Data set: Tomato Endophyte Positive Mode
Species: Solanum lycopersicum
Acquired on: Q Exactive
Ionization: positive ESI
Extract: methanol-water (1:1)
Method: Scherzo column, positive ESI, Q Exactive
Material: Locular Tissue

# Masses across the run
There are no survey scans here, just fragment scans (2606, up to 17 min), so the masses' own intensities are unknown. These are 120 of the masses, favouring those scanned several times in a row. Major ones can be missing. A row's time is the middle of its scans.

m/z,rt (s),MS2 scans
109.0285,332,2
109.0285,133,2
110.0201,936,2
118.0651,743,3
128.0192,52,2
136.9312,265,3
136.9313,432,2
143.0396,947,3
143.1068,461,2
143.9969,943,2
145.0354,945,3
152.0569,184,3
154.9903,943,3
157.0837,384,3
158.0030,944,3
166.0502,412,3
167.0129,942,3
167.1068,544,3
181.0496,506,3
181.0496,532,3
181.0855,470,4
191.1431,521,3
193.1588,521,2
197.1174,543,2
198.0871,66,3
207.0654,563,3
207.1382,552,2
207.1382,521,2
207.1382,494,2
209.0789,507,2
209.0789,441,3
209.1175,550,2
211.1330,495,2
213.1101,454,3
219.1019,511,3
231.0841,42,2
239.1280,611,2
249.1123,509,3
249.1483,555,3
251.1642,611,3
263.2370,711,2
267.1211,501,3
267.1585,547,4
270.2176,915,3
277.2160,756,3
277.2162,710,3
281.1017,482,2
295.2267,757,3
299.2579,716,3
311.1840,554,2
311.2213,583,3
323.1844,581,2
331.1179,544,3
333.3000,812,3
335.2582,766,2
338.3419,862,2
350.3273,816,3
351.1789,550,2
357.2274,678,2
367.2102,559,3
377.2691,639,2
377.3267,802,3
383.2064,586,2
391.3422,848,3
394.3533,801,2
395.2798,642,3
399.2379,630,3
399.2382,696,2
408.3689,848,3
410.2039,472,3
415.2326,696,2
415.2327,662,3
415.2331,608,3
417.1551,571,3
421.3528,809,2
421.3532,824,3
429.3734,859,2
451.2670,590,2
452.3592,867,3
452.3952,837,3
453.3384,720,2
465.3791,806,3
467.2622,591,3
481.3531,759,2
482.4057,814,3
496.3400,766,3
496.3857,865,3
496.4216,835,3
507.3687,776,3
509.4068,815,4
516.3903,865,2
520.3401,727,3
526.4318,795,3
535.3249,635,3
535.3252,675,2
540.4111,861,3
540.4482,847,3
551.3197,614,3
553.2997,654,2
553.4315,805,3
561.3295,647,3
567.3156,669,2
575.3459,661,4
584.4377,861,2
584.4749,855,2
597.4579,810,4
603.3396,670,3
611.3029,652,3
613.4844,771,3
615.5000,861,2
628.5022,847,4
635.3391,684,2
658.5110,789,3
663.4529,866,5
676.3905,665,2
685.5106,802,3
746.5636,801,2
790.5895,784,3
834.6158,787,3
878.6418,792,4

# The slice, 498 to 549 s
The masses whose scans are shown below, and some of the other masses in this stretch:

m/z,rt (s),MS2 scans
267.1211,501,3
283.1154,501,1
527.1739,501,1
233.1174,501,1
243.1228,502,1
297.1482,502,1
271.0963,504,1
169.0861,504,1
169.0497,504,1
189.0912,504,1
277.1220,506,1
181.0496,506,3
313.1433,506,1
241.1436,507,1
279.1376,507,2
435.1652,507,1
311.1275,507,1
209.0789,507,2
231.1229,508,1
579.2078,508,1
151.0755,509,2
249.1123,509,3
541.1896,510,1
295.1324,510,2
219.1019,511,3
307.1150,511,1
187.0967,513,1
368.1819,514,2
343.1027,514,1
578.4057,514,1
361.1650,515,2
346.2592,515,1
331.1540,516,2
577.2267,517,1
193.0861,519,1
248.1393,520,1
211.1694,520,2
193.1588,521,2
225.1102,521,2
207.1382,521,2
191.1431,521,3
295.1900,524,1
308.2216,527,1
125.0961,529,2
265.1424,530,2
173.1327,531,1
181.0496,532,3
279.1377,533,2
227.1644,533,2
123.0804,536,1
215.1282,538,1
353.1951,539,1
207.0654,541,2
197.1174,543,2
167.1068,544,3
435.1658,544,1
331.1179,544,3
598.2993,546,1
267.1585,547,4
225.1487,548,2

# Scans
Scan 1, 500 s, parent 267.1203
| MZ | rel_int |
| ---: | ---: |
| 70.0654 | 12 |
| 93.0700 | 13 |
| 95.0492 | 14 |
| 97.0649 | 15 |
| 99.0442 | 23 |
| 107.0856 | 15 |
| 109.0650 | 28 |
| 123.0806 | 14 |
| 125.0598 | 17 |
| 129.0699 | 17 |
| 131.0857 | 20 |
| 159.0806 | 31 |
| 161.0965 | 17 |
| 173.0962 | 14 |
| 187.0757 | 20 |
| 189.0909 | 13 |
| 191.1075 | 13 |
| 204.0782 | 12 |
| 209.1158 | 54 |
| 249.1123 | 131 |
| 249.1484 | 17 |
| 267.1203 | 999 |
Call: Best ion formula, uncertain: C12H20NaO5+. (p = 0.63).
Peak formulas, by exact mass: 267.1203 C12H20NaO5+ precursor | 209.1158 C10H18NaO3+ loss of C2H2O2 | 191.1075 C12H15O2+ | 189.0909 C12H13O2+ | 173.0962 C12H13O+ | 161.0965 C11H13O+ | 159.0806 C11H11O+ | 131.0857 C10H11+ | 129.0699 C10H9+ | 125.0598 C7H9O2+ loss of C5H11NaO3 | 123.0806 C8H11O+ loss of C4H9NaO4 | 109.0650 C7H9O+ loss of C5H11NaO4 | 107.0856 C8H11+ loss of C4H9NaO5 | 99.0442 C5H7O2+ loss of C7H13NaO3 | 97.0649 C6H9O+ loss of C6H11NaO4 | 95.0492 C6H7O+ loss of C6H13NaO4 | 93.0700 C7H9+ loss of C5H11NaO5

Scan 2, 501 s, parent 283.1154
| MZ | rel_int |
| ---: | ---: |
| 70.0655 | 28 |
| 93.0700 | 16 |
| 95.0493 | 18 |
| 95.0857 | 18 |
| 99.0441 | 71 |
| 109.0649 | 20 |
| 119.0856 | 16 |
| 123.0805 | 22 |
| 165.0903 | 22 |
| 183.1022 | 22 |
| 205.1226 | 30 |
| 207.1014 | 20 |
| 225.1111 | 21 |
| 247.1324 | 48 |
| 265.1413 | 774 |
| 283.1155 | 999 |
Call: Best ion formula, uncertain: C12H20NaO6+. This scan alone may not settle the call.

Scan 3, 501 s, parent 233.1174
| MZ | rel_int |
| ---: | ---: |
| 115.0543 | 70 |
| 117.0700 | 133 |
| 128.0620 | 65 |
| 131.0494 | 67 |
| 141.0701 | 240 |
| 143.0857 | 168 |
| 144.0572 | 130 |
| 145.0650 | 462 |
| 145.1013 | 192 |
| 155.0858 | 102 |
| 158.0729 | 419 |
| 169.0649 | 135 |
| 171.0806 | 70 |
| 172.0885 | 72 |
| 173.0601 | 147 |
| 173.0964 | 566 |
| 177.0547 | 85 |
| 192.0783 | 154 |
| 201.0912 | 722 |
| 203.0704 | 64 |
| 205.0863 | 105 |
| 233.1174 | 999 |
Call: The ion is C14H17O3+. (p = 1.00).
Peak formulas, by exact mass: 233.1174 C14H17O3+ precursor | 205.0863 C12H13O3+ loss of C2H4 | 203.0704 C12H11O3+ loss of C2H6 | 201.0912 C13H13O2+ loss of CH4O | 192.0783 C11H12O3+• | 177.0547 C10H9O3+ loss of C4H8 | 173.0964 C12H13O+ loss of C2H4O2 | 173.0601 C11H9O2+ loss of C3H8O | 171.0806 C12H11O+ loss of C2H6O2 | 169.0649 C12H9O+ | 158.0729 C11H10O+• | 155.0858 C12H11+ loss of C2H6O3 | 145.1013 C11H13+ loss of C3H4O3 | 145.0650 C10H9O+ loss of C4H8O2 | 144.0572 C10H8O+• | 143.0857 C11H11+ loss of C3H6O3 | 141.0701 C11H9+ loss of C3H8O3 | 131.0494 C9H7O+ loss of C5H10O2 | 117.0700 C9H9+ loss of C5H8O3 | 115.0543 C9H7+ loss of C5H10O3

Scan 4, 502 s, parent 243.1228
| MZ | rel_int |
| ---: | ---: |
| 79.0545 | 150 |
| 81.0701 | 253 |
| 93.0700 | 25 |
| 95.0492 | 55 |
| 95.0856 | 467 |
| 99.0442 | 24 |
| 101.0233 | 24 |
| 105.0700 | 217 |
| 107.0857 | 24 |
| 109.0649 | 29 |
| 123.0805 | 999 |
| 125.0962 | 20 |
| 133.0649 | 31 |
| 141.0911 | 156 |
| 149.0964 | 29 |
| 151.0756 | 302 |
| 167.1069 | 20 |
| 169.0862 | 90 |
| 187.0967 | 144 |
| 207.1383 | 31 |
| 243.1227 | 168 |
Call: The ion is C12H19O5+. (p = 0.99).
Peak formulas, by exact mass: 243.1227 C12H19O5+ precursor | 187.0967 C9H15O4+ loss of C3H4O | 169.0862 C9H13O3+ loss of C3H6O2 | 151.0756 C9H11O2+ loss of C3H8O3 | 141.0911 C8H13O2+ loss of C4H6O3 | 123.0805 C8H11O+ loss of C4H8O4 | 105.0700 C8H9+ loss of C4H10O5 | 95.0856 C7H11+ loss of C5H8O5 | 95.0492 C6H7O+ loss of C6H12O4 | 81.0701 C6H9+ loss of C6H10O5 | 79.0545 C6H7+ loss of C6H12O5

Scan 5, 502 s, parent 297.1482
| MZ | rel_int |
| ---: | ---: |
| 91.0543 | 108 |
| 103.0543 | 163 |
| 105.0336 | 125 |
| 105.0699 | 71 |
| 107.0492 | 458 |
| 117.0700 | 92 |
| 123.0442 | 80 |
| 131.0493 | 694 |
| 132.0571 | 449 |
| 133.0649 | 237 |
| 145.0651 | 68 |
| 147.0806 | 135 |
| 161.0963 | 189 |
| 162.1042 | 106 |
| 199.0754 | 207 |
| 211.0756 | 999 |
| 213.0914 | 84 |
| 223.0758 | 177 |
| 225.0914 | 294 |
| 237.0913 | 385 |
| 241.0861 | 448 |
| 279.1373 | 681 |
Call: The ion is C19H21O3+. (p = 1.00).
Peak formulas, by exact mass: 279.1373 C19H19O2+ loss of H2O | 241.0861 C15H13O3+ loss of C4H8 | 237.0913 C16H13O2+ loss of C3H8O | 225.0914 C15H13O2+ loss of C4H8O | 223.0758 C15H11O2+ loss of C4H10O | 213.0914 C14H13O2+ loss of C5H8O | 211.0756 C14H11O2+ loss of C5H10O | 199.0754 C13H11O2+ loss of C6H10O | 162.1042 C11H14O+• | 161.0963 C11H13O+ loss of C8H8O2 | 147.0806 C10H11O+ loss of C9H10O2 | 145.0651 C10H9O+ loss of C9H12O2 | 133.0649 C9H9O+ loss of C10H12O2 | 132.0571 C9H8O+• | 131.0493 C9H7O+ loss of C10H14O2 | 123.0442 C7H7O2+ loss of C12H14O | 117.0700 C9H9+ loss of C10H12O3 | 107.0492 C7H7O+ loss of C12H14O2 | 105.0699 C8H9+ loss of C11H12O3 | 105.0336 C7H5O+ loss of C12H16O2 | 103.0543 C8H7+ loss of C11H14O3 | 91.0543 C7H7+

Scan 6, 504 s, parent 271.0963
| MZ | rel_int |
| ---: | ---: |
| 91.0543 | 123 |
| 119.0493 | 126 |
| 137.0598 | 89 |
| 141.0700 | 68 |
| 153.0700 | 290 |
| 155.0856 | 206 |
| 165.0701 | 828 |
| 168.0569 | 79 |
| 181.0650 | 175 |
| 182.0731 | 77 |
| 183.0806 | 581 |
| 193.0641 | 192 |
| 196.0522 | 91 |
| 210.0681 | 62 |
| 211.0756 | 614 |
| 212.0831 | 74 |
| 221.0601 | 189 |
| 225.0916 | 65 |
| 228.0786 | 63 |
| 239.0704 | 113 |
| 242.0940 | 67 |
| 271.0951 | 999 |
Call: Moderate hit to Dalbergione, 4-Methoxy-4'-Hydroxy-, C=CC(C1=CC(=O)C(OC)=CC1=O)c1ccc(O)cc1; C16H14O4 as [M+H]+. The formula is firmer than the structure. Belongs to Neoflavonoids.
Peak formulas, by exact mass: 271.0951 C16H15O4+ precursor | 239.0704 C15H11O3+ loss of CH4O | 225.0916 C15H13O2+ loss of CH2O2 | 221.0601 C15H9O2+ | 211.0756 C14H11O2+ loss of C2H4O2 | 193.0641 C14H9O+ loss of C2H6O3 | 183.0806 C13H11O+ loss of C3H4O3 | 181.0650 C13H9O+ loss of C3H6O3 | 165.0701 C13H9+ loss of C3H6O4 | 155.0856 C12H11+ loss of C4H4O4 | 153.0700 C12H9+ loss of C4H6O4 | 141.0700 C11H9+ loss of C5H6O4

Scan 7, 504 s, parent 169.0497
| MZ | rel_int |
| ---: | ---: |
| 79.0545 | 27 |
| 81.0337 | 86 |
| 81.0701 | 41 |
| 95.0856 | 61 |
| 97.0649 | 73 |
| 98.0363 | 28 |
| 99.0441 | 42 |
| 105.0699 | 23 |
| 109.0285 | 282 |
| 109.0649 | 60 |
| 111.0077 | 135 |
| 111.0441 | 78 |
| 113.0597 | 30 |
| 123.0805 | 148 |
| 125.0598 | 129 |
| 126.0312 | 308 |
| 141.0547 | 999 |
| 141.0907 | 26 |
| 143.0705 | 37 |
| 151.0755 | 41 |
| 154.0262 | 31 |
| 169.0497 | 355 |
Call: C8H9O4+; most likely C8H8O4 as [M+H]+. No structure assigned. (p = 0.82).
Peak formulas, by exact mass: 169.0497 C8H9O4+ precursor | 141.0547 C7H9O3+ loss of CO | 126.0312 C6H6O3+• | 125.0598 C7H9O2+ loss of CO2 | 111.0441 C6H7O2+ loss of C2H2O2 | 111.0077 C5H3O3+ loss of C3H6O | 109.0285 C6H5O2+ loss of C2H4O2 | 99.0441 C5H7O2+ loss of C3H2O2 | 97.0649 C6H9O+ loss of C2O3 | 81.0701 C6H9+ loss of C2O4 | 81.0337 C5H5O+ loss of C3H4O3

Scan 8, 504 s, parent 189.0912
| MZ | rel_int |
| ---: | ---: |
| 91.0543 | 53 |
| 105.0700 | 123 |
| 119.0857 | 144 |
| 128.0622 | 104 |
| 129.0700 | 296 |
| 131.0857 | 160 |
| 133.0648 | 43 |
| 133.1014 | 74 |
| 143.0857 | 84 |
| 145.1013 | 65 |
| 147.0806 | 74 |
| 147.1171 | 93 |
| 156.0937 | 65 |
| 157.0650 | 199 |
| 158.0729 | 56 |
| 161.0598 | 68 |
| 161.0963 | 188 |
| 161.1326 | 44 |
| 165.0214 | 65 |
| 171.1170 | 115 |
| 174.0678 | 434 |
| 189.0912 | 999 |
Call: The ion is C12H13O2+. (p = 1.00).
Peak formulas, by exact mass: 189.0912 C12H13O2+ precursor | 174.0678 C11H10O2+• | 161.0963 C11H13O+ loss of CO | 161.0598 C10H9O2+ loss of C2H4 | 158.0729 C11H10O+• | 157.0650 C11H9O+ loss of CH4O | 147.0806 C10H11O+ loss of C2H2O | 145.1013 C11H13+ loss of CO2 | 143.0857 C11H11+ loss of CH2O2 | 133.1014 C10H13+ loss of C2O2 | 133.0648 C9H9O+ loss of C3H4O | 131.0857 C10H11+ loss of C2H2O2 | 129.0700 C10H9+ loss of C2H4O2 | 128.0622 C10H8+• | 119.0857 C9H11+ loss of C3H2O2 | 105.0700 C8H9+ loss of C4H4O2 | 91.0543 C7H7+ loss of C5H6O2

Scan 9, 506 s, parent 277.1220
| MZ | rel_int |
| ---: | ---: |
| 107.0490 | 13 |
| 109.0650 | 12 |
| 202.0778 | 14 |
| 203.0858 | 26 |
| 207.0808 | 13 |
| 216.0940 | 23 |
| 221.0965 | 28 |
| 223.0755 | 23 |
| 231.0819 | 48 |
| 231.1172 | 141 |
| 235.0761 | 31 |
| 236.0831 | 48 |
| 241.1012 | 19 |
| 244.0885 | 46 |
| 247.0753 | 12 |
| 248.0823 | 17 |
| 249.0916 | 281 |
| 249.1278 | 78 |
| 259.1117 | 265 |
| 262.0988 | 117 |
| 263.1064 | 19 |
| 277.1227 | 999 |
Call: The ion is C19H17O2+. (p = 1.00).
Peak formulas, by exact mass: 277.1227 C19H17O2+ precursor | 263.1064 C18H15O2+ loss of CH2 | 262.0988 C18H14O2+• | 259.1117 C19H15O+ loss of H2O | 249.1278 C18H17O+ loss of CO | 249.0916 C17H13O2+ loss of C2H4 | 247.0753 C17H11O2+ loss of C2H6 | 244.0885 C18H12O+• | 241.1012 C19H13+ loss of 2 H2O | 236.0831 C16H12O2+• | 235.0761 C16H11O2+ loss of C3H6 | 231.1172 C18H15+ loss of CH2O2 | 223.0755 C15H11O2+ loss of C4H6 | 221.0965 C16H13O+ loss of C3H4O | 207.0808 C15H11O+ loss of C4H6O | 203.0858 C16H11+ loss of C3H6O2 | 109.0650 C7H9O+ loss of C12H8O | 107.0490 C7H7O+ loss of C12H10O
Candidates for C19H18O3 [M+H-H2O]+, with the chance of each: 0.06 CC12c3ccc4c(c3C(=O)c3occ(c31)CCC2O)CCC4 | 0.04 O=C1C=CCCc2ccc(O)c(c2)-c2cc(ccc2O)CC1 | 0.90 other

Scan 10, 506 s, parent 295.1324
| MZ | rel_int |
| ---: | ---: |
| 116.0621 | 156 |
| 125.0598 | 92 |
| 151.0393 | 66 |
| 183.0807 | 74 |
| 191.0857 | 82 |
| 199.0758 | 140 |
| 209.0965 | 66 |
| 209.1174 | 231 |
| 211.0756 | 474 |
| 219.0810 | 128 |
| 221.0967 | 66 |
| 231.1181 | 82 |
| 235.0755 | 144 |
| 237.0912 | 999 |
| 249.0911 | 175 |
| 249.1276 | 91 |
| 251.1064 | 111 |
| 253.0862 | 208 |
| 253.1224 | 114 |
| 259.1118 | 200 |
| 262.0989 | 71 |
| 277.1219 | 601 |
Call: C19H19O3+; most likely C19H18O3 as [M+H]+. No structure assigned. This scan alone may not settle the call. (p = 0.72).
Peak formulas, by exact mass: 277.1219 C19H17O2+ loss of H2O | 259.1118 C19H15O+ loss of 2 H2O | 253.1224 C17H17O2+ loss of C2H2O | 253.0862 C16H13O3+ loss of C3H6 | 251.1064 C17H15O2+ loss of C2H4O | 249.1276 C18H17O+ loss of CH2O2 | 249.0911 C17H13O2+ loss of C2H6O | 237.0912 C16H13O2+ loss of C3H6O | 235.0755 C16H11O2+ loss of C3H8O | 231.1181 C18H15+ loss of CH2O2 + H2O | 221.0967 C16H13O+ loss of C3H6O2 | 219.0810 C16H11O+ loss of C3H8O2 | 211.0756 C14H11O2+ loss of C5H8O | 209.0965 C15H13O+ loss of C4H6O2 | 199.0758 C13H11O2+ loss of C6H8O | 191.0857 C15H11+ loss of C4H8O3 | 183.0807 C13H11O+ loss of C6H8O2 | 151.0393 C8H7O3+ loss of C11H12 | 125.0598 C7H9O2+ loss of C12H10O | 116.0621 C9H8+•
Candidates for C19H18O3 [M+H]+, with the chance of each: 0.10 O=C1C=CCCc2ccc(O)c(c2)-c2cc(ccc2O)CC1 | 0.05 O=C1C=CCCCc2ccc(O)c(c2)-c2cc(ccc2O)C1 | 0.03 O=C1C=CCc2ccc(O)c(c2)-c2cc(ccc2O)CCC1 | 0.82 other

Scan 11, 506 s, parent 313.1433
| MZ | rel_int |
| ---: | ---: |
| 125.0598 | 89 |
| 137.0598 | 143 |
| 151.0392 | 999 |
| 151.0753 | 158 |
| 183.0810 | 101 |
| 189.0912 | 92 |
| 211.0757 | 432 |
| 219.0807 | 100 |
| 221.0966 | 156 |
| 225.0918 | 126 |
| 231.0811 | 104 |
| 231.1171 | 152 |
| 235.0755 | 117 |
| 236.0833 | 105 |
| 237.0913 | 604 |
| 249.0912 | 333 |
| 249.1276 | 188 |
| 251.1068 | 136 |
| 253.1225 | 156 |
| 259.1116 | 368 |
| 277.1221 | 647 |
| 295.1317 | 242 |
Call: The ion is C19H21O4+. (p = 1.00).
Peak formulas, by exact mass: 277.1221 C19H17O2+ loss of 2 H2O | 259.1116 C19H15O+ loss of 3 H2O | 253.1225 C17H17O2+ loss of C2H4O2 | 251.1068 C17H15O2+ loss of C2H6O2 | 249.1276 C18H17O+ loss of CH2O2 + H2O | 249.0912 C17H13O2+ | 237.0913 C16H13O2+ loss of C3H8O2 | 236.0833 C16H12O2+• | 235.0755 C16H11O2+ | 231.1171 C18H15+ | 231.0811 C17H11O+ | 225.0918 C15H13O2+ loss of C4H8O2 | 221.0966 C16H13O+ loss of C3H8O3 | 219.0807 C16H11O+ | 211.0757 C14H11O2+ loss of C5H10O2 | 189.0912 C12H13O2+ loss of C7H8O2 | 183.0810 C13H11O+ loss of C6H10O3 | 151.0753 C9H11O2+ loss of C10H10O2 | 151.0392 C8H7O3+ loss of C11H14O | 137.0598 C8H9O2+ loss of C11H12O2 | 125.0598 C7H9O2+ loss of C12H12O2

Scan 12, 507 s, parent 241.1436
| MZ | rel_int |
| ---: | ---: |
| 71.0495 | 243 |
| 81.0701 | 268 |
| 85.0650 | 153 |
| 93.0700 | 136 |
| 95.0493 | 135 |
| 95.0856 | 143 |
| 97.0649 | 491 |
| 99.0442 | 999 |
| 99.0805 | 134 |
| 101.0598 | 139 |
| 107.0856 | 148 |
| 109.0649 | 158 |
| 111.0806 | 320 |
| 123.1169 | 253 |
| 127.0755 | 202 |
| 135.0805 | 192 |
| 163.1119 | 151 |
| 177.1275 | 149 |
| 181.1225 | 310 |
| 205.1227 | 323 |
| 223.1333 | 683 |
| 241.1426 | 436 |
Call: The ion is C13H21O4+. (p = 0.99).
Peak formulas, by exact mass: 241.1426 C13H21O4+ precursor | 223.1333 C13H19O3+ loss of H2O | 205.1227 C13H17O2+ loss of 2 H2O | 181.1225 C11H17O2+ loss of C2H4O2 | 177.1275 C12H17O+ loss of CH2O2 + H2O | 163.1119 C11H15O+ loss of C2H6O3 | 135.0805 C9H11O+ loss of C4H10O3 | 127.0755 C7H11O2+ loss of C6H10O2 | 123.1169 C9H15+ loss of C4H6O4 | 111.0806 C7H11O+ loss of C6H10O3 | 109.0649 C7H9O+ loss of C6H12O3 | 107.0856 C8H11+ loss of C5H10O4 | 101.0598 C5H9O2+ loss of C8H12O2 | 99.0805 C6H11O+ loss of C7H10O3 | 99.0442 C5H7O2+ loss of C8H14O2 | 97.0649 C6H9O+ loss of C7H12O3 | 95.0856 C7H11+ loss of C6H10O4 | 95.0493 C6H7O+ loss of C7H14O3 | 93.0700 C7H9+ loss of C6H12O4 | 85.0650 C5H9O+ loss of C8H12O3 | 81.0701 C6H9+ loss of C7H12O4 | 71.0495 C4H7O+ loss of C9H14O3
Candidates for C13H20O4 [M+H]+, with the chance of each: 0.10 tridecane-2,5,8,11-tetrone, CCC(=O)CCC(=O)CCC(=O)CCC(C)=O | 0.06 tridecane-2,5,8,12-tetrone, CC(=O)CCCC(=O)CCC(=O)CCC(C)=O | 0.06 tridecane-2,5,9,12-tetrone, CC(=O)CCC(=O)CCCC(=O)CCC(C)=O | 0.78 other

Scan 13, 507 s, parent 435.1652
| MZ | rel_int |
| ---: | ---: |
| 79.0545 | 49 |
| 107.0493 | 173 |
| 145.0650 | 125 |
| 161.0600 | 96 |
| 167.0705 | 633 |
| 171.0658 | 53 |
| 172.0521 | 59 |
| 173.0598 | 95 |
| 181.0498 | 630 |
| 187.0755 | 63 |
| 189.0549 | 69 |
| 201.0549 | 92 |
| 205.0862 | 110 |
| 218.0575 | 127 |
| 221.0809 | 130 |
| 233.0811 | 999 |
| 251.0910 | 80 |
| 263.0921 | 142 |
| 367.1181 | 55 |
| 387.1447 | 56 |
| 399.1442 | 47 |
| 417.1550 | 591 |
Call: C22H27O9+; most likely C22H26O9 as [M+H]+. No structure assigned. (p = 0.99). Class: Furanoid lignans.
Peak formulas, by exact mass: 417.1550 C22H25O8+ loss of H2O | 399.1442 C22H23O7+ loss of 2 H2O | 387.1447 C21H23O7+ loss of CH4O2 | 367.1181 C21H19O6+ | 263.0921 C14H15O5+ loss of C8H12O4 | 251.0910 C13H15O5+ loss of C9H12O4 | 233.0811 C13H13O4+ | 221.0809 C12H13O4+ | 218.0575 C12H10O4+• | 205.0862 C12H13O3+ | 201.0549 C12H9O3+ | 189.0549 C11H9O3+ | 187.0755 C12H11O2+ | 181.0498 C9H9O4+ | 173.0598 C11H9O2+ | 171.0658 C8H11O4+ | 167.0705 C9H11O3+ | 161.0600 C10H9O2+ | 145.0650 C10H9O+ | 107.0493 C7H7O+ | 79.0545 C6H7+
Candidates for C22H26O9 [M+H]+, with the chance of each: 0.45 Ciwujiatone, COc1cc(C(=O)C2COC(c3cc(OC)c(O)c(OC)c3)C2CO)cc(OC)c1O | 0.03 COc1cc(C2OCC3C2COC3(O)c2cc(OC)c(O)c(OC)c2)cc(OC)c1O (in silico) | 0.52 other

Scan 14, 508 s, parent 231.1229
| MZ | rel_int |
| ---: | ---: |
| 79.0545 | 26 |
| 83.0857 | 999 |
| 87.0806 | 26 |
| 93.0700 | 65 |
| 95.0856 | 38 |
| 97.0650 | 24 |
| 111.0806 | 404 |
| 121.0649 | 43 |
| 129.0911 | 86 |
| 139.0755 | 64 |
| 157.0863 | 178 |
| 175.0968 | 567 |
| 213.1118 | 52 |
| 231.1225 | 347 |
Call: The ion is C11H19O5+. (p = 0.99).
Peak formulas, by exact mass: 231.1225 C11H19O5+ precursor | 213.1118 C11H17O4+ loss of H2O | 175.0968 C8H15O4+ loss of C3H4O | 157.0863 C8H13O3+ loss of C3H6O2 | 139.0755 C8H11O2+ loss of C3H8O3 | 129.0911 C7H13O2+ loss of C4H6O3 | 121.0649 C8H9O+ | 111.0806 C7H11O+ loss of C4H8O4 | 93.0700 C7H9+ loss of C4H10O5 | 83.0857 C6H11+ loss of C5H8O5
Candidates for C11H18O5 [M+H]+, with the chance of each: 0.24 8-(oxiran-2-ylmethoxy)-8-oxooctanoic acid, O=C(O)CCCCCCC(=O)OCC1CO1 | 0.03 O=C1CCCCCCC(=O)OC(CO)CO1 (in silico) | 0.73 other

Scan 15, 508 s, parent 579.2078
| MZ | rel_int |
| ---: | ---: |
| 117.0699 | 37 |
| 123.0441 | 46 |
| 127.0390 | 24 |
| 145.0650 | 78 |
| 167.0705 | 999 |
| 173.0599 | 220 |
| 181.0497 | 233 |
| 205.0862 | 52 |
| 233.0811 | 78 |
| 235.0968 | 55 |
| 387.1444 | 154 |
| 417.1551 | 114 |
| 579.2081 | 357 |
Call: The ion is C28H35O13+. (p = 1.00). Class: Lignan glycosides.
Peak formulas, by exact mass: 579.2081 C28H35O13+ precursor | 417.1551 C22H25O8+ loss of C6H10O5 | 387.1444 C21H23O7+ loss of C7H12O6 | 235.0968 C13H15O4+ | 233.0811 C13H13O4+ | 205.0862 C12H13O3+ | 181.0497 C9H9O4+ | 173.0599 C11H9O2+ | 167.0705 C9H11O3+ | 145.0650 C10H9O+ | 123.0441 C7H7O2+
Candidates for C28H36O14 [M+H-H2O]+, with the chance of each: 0.15 COc1cc(C2OCC3(OC4OC(CO)C(O)C(O)C4O)C(c4cc(OC)c(O)c(OC)c4)OCC23)cc(OC)c1O | 0.85 other

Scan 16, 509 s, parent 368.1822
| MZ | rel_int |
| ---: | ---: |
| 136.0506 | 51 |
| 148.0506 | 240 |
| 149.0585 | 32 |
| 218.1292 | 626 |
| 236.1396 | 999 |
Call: C17H26N3O6+; most likely C17H25N3O6 as [M+H]+. No structure assigned. (p = 0.97). Class: Pyrimidine nucleosides.
Peak formulas, by exact mass: 236.1396 C12H18N3O2+ loss of C5H8O4 | 218.1292 C12H16N3O+ loss of C5H10O5 | 148.0506 C7H6N3O+ | 136.0506 C6H6N3O+
Candidates for C17H25N3O6 [M+H]+, with the chance of each: 0.15 CCCCCC(O)c1cnc2ccn(C3OC(CO)C(O)C3O)c(=O)n12 (in silico) | 0.85 other

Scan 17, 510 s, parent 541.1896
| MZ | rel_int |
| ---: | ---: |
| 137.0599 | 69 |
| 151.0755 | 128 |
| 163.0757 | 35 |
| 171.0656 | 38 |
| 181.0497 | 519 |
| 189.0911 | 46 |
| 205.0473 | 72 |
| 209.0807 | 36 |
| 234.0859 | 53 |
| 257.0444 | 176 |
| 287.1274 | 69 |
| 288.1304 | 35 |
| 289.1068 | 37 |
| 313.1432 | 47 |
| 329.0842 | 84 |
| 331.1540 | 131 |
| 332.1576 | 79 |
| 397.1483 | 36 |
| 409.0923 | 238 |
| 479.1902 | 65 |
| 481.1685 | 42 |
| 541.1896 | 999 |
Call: C23H34NaO13+; most likely C23H34O13 as [M+Na]+. No structure assigned. (p = 1.00).
Peak formulas, by exact mass: 541.1896 C23H34NaO13+ precursor | 481.1685 C21H30NaO11+ loss of C2H4O2 | 479.1902 C22H32NaO10+ loss of CH2O3 | 331.1540 C19H23O5+ | 329.0842 C12H18NaO9+ | 289.1068 C16H17O5+ | 287.1274 C17H19O4+ | 257.0444 C14H9O5+ | 234.0859 C11H15NaO4+• | 209.0807 C11H13O4+ | 205.0473 C9H10NaO4+ | 189.0911 C12H13O2+ | 181.0497 C9H9O4+ | 171.0656 C8H11O4+ | 163.0757 C10H11O2+ | 151.0755 C9H11O2+ | 137.0599 C8H9O2+

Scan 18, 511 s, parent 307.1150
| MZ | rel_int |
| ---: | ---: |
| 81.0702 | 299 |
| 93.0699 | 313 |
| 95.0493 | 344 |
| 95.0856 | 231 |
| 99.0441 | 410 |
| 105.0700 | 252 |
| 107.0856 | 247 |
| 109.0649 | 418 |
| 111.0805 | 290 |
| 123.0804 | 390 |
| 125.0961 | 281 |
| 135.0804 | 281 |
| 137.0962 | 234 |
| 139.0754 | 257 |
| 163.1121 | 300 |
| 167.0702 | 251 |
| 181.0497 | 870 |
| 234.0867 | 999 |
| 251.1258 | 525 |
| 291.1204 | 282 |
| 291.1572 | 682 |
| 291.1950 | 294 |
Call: Best ion formula, uncertain: C14H20NaO6+. (p = 0.63).
Peak formulas, by exact mass: 251.1258 C12H20NaO4+ loss of C2O2 | 234.0867 C11H15NaO4+• | 181.0497 C9H9O4+ loss of C5H11NaO2 | 167.0702 C9H11O3+ loss of C5H9NaO3 | 163.1121 C11H15O+ loss of C3H5NaO5 | 139.0754 C8H11O2+ loss of C6H9NaO4 | 137.0962 C9H13O+ loss of C5H7NaO5 | 135.0804 C9H11O+ loss of C5H9NaO5 | 125.0961 C8H13O+ loss of C6H7NaO5 | 123.0804 C8H11O+ loss of C6H9NaO5 | 111.0805 C7H11O+ loss of C7H9NaO5 | 109.0649 C7H9O+ loss of C7H11NaO5 | 107.0856 C8H11+ | 105.0700 C8H9+ | 99.0441 C5H7O2+ | 95.0856 C7H11+ | 95.0493 C6H7O+ | 93.0699 C7H9+ | 81.0702 C6H9+

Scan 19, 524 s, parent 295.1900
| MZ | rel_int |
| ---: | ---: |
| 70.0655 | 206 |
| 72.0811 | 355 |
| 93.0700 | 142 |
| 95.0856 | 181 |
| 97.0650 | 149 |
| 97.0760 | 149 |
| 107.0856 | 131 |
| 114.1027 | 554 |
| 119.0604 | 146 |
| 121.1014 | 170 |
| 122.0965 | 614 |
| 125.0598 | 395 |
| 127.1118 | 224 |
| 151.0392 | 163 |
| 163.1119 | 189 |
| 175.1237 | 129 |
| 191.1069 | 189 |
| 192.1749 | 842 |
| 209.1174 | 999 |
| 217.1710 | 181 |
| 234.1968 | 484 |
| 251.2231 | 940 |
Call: Small ions: 163.1119 C11H15O+, 127.1118 C8H15O+, 125.0598 C7H9O2+, 122.0965 C8H12N+, 121.1014 C9H13+, 119.0604 C7H7N2+, 114.1027 C5H12N3+, 107.0856 C8H11+, 97.0760 C5H9N2+, 97.0650 C6H9O+, 95.0856 C7H11+, 93.0700 C7H9+, 72.0811 C4H10N+, 70.0655 C4H8N+. Possible markers: 70.0655 (proline immonium).

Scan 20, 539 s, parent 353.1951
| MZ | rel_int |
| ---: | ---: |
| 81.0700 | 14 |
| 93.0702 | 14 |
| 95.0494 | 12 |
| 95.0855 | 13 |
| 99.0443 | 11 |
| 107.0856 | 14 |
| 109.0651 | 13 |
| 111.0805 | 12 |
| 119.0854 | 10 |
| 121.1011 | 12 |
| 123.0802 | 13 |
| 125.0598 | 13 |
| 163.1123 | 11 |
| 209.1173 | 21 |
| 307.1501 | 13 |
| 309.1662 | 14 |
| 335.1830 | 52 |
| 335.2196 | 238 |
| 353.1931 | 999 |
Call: Small ions: 125.0598 C7H9O2+, 121.1011 C9H13+, 109.0651 C7H9O+, 107.0856 C8H11+, 95.0855 C7H11+, 95.0494 C6H7O+, 93.0702 C7H9+, 81.0700 C6H9+.

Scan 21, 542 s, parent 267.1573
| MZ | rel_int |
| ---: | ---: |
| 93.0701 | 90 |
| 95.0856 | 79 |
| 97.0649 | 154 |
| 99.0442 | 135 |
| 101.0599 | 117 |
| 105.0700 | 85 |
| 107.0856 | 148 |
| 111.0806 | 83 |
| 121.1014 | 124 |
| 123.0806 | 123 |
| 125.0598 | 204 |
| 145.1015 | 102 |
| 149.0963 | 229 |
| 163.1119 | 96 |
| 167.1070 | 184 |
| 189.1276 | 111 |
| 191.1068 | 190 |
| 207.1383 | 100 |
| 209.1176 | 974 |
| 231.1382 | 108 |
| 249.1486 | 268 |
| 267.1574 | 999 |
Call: Best ion formula, uncertain: C13H24NaO4+. This scan alone may not settle the call. (p = 0.74).
Peak formulas, by exact mass: 267.1574 C13H24NaO4+ precursor | 207.1383 C13H19O2+ | 189.1276 C13H17O+ | 167.1070 C10H15O2+ | 163.1119 C11H15O+ | 149.0963 C10H13O+ | 145.1015 C11H13+ | 125.0598 C7H9O2+ | 123.0806 C8H11O+ | 121.1014 C9H13+ | 111.0806 C7H11O+ loss of C6H13NaO3 | 107.0856 C8H11+ | 105.0700 C8H9+ | 101.0599 C5H9O2+ loss of C8H15NaO2 | 99.0442 C5H7O2+ loss of C8H17NaO2 | 97.0649 C6H9O+ loss of C7H15NaO3 | 95.0856 C7H11+ loss of C6H13NaO4 | 93.0701 C7H9+
Candidates for C13H24O4 [M+Na]+, with the chance of each: 0.23 Brassylic acid, O=C(O)CCCCCCCCCCCC(=O)O | 0.03 CC(C)C(O)C1(C)CCC(C(=O)O)C(C)(C)O1 | 0.74 other

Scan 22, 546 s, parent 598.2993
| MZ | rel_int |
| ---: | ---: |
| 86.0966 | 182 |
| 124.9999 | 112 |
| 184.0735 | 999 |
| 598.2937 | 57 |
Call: Ranked ion formulas (unconfirmed): C31H45NNaO9+, score 0.51. If right, neutral C31H45NO9, [M+Na]+. Small ions: 86.0966 C5H12N+.

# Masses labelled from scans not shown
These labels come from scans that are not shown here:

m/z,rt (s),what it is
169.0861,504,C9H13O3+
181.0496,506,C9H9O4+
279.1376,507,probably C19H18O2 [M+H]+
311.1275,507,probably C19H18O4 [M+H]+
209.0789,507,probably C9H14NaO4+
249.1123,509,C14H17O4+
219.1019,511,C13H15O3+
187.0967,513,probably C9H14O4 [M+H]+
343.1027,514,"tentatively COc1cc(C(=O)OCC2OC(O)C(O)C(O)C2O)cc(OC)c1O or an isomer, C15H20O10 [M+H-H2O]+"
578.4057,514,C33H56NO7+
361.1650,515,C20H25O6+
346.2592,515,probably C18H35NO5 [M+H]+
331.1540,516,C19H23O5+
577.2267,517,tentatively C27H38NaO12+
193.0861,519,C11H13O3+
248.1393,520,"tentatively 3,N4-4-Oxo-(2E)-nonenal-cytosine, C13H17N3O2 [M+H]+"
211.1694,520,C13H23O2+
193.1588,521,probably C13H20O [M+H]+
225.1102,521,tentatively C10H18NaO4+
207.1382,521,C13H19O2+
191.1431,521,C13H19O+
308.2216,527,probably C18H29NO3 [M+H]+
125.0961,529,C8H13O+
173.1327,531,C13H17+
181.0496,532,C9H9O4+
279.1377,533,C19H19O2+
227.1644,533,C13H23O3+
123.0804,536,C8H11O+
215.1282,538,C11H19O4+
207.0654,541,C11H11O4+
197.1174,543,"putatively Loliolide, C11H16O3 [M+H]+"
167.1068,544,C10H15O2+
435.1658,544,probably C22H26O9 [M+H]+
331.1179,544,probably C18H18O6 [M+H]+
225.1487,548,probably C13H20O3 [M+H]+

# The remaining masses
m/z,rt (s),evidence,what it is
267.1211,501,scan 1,tentatively C12H20NaO5+
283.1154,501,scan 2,tentatively C12H20NaO6+
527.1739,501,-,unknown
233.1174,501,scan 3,C14H17O3+
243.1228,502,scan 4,C12H19O5+
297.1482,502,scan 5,C19H21O3+
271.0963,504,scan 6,"tentatively Dalbergione, 4-Methoxy-4'-Hydroxy- or an isomer, C16H14O4 [M+H]+"
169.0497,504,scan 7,probably C8H8O4 [M+H]+
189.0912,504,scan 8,C12H13O2+
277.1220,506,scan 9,C19H17O2+
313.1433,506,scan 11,C19H21O4+
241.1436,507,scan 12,C13H21O4+
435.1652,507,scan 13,probably C22H26O9 [M+H]+
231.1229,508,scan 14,C11H19O5+
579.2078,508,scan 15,C28H35O13+
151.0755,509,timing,probably [M+H-2H2O]+ of the molecule that gives 187.0967 (C9H14O4)
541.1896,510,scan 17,probably C23H34O13 [M+Na]+
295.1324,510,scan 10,probably C19H18O3 [M+H]+
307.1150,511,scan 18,tentatively C14H20NaO6+
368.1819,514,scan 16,probably C17H25N3O6 [M+H]+
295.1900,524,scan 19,unknown
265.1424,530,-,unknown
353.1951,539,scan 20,unknown
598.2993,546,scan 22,unknown
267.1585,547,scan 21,tentatively C13H24NaO4+

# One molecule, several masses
- At 513 s, 2 masses probably come from one molecule, C9H14O4: 187.0967 [M+H]+ and 151.0755 [M+H-2H2O]+.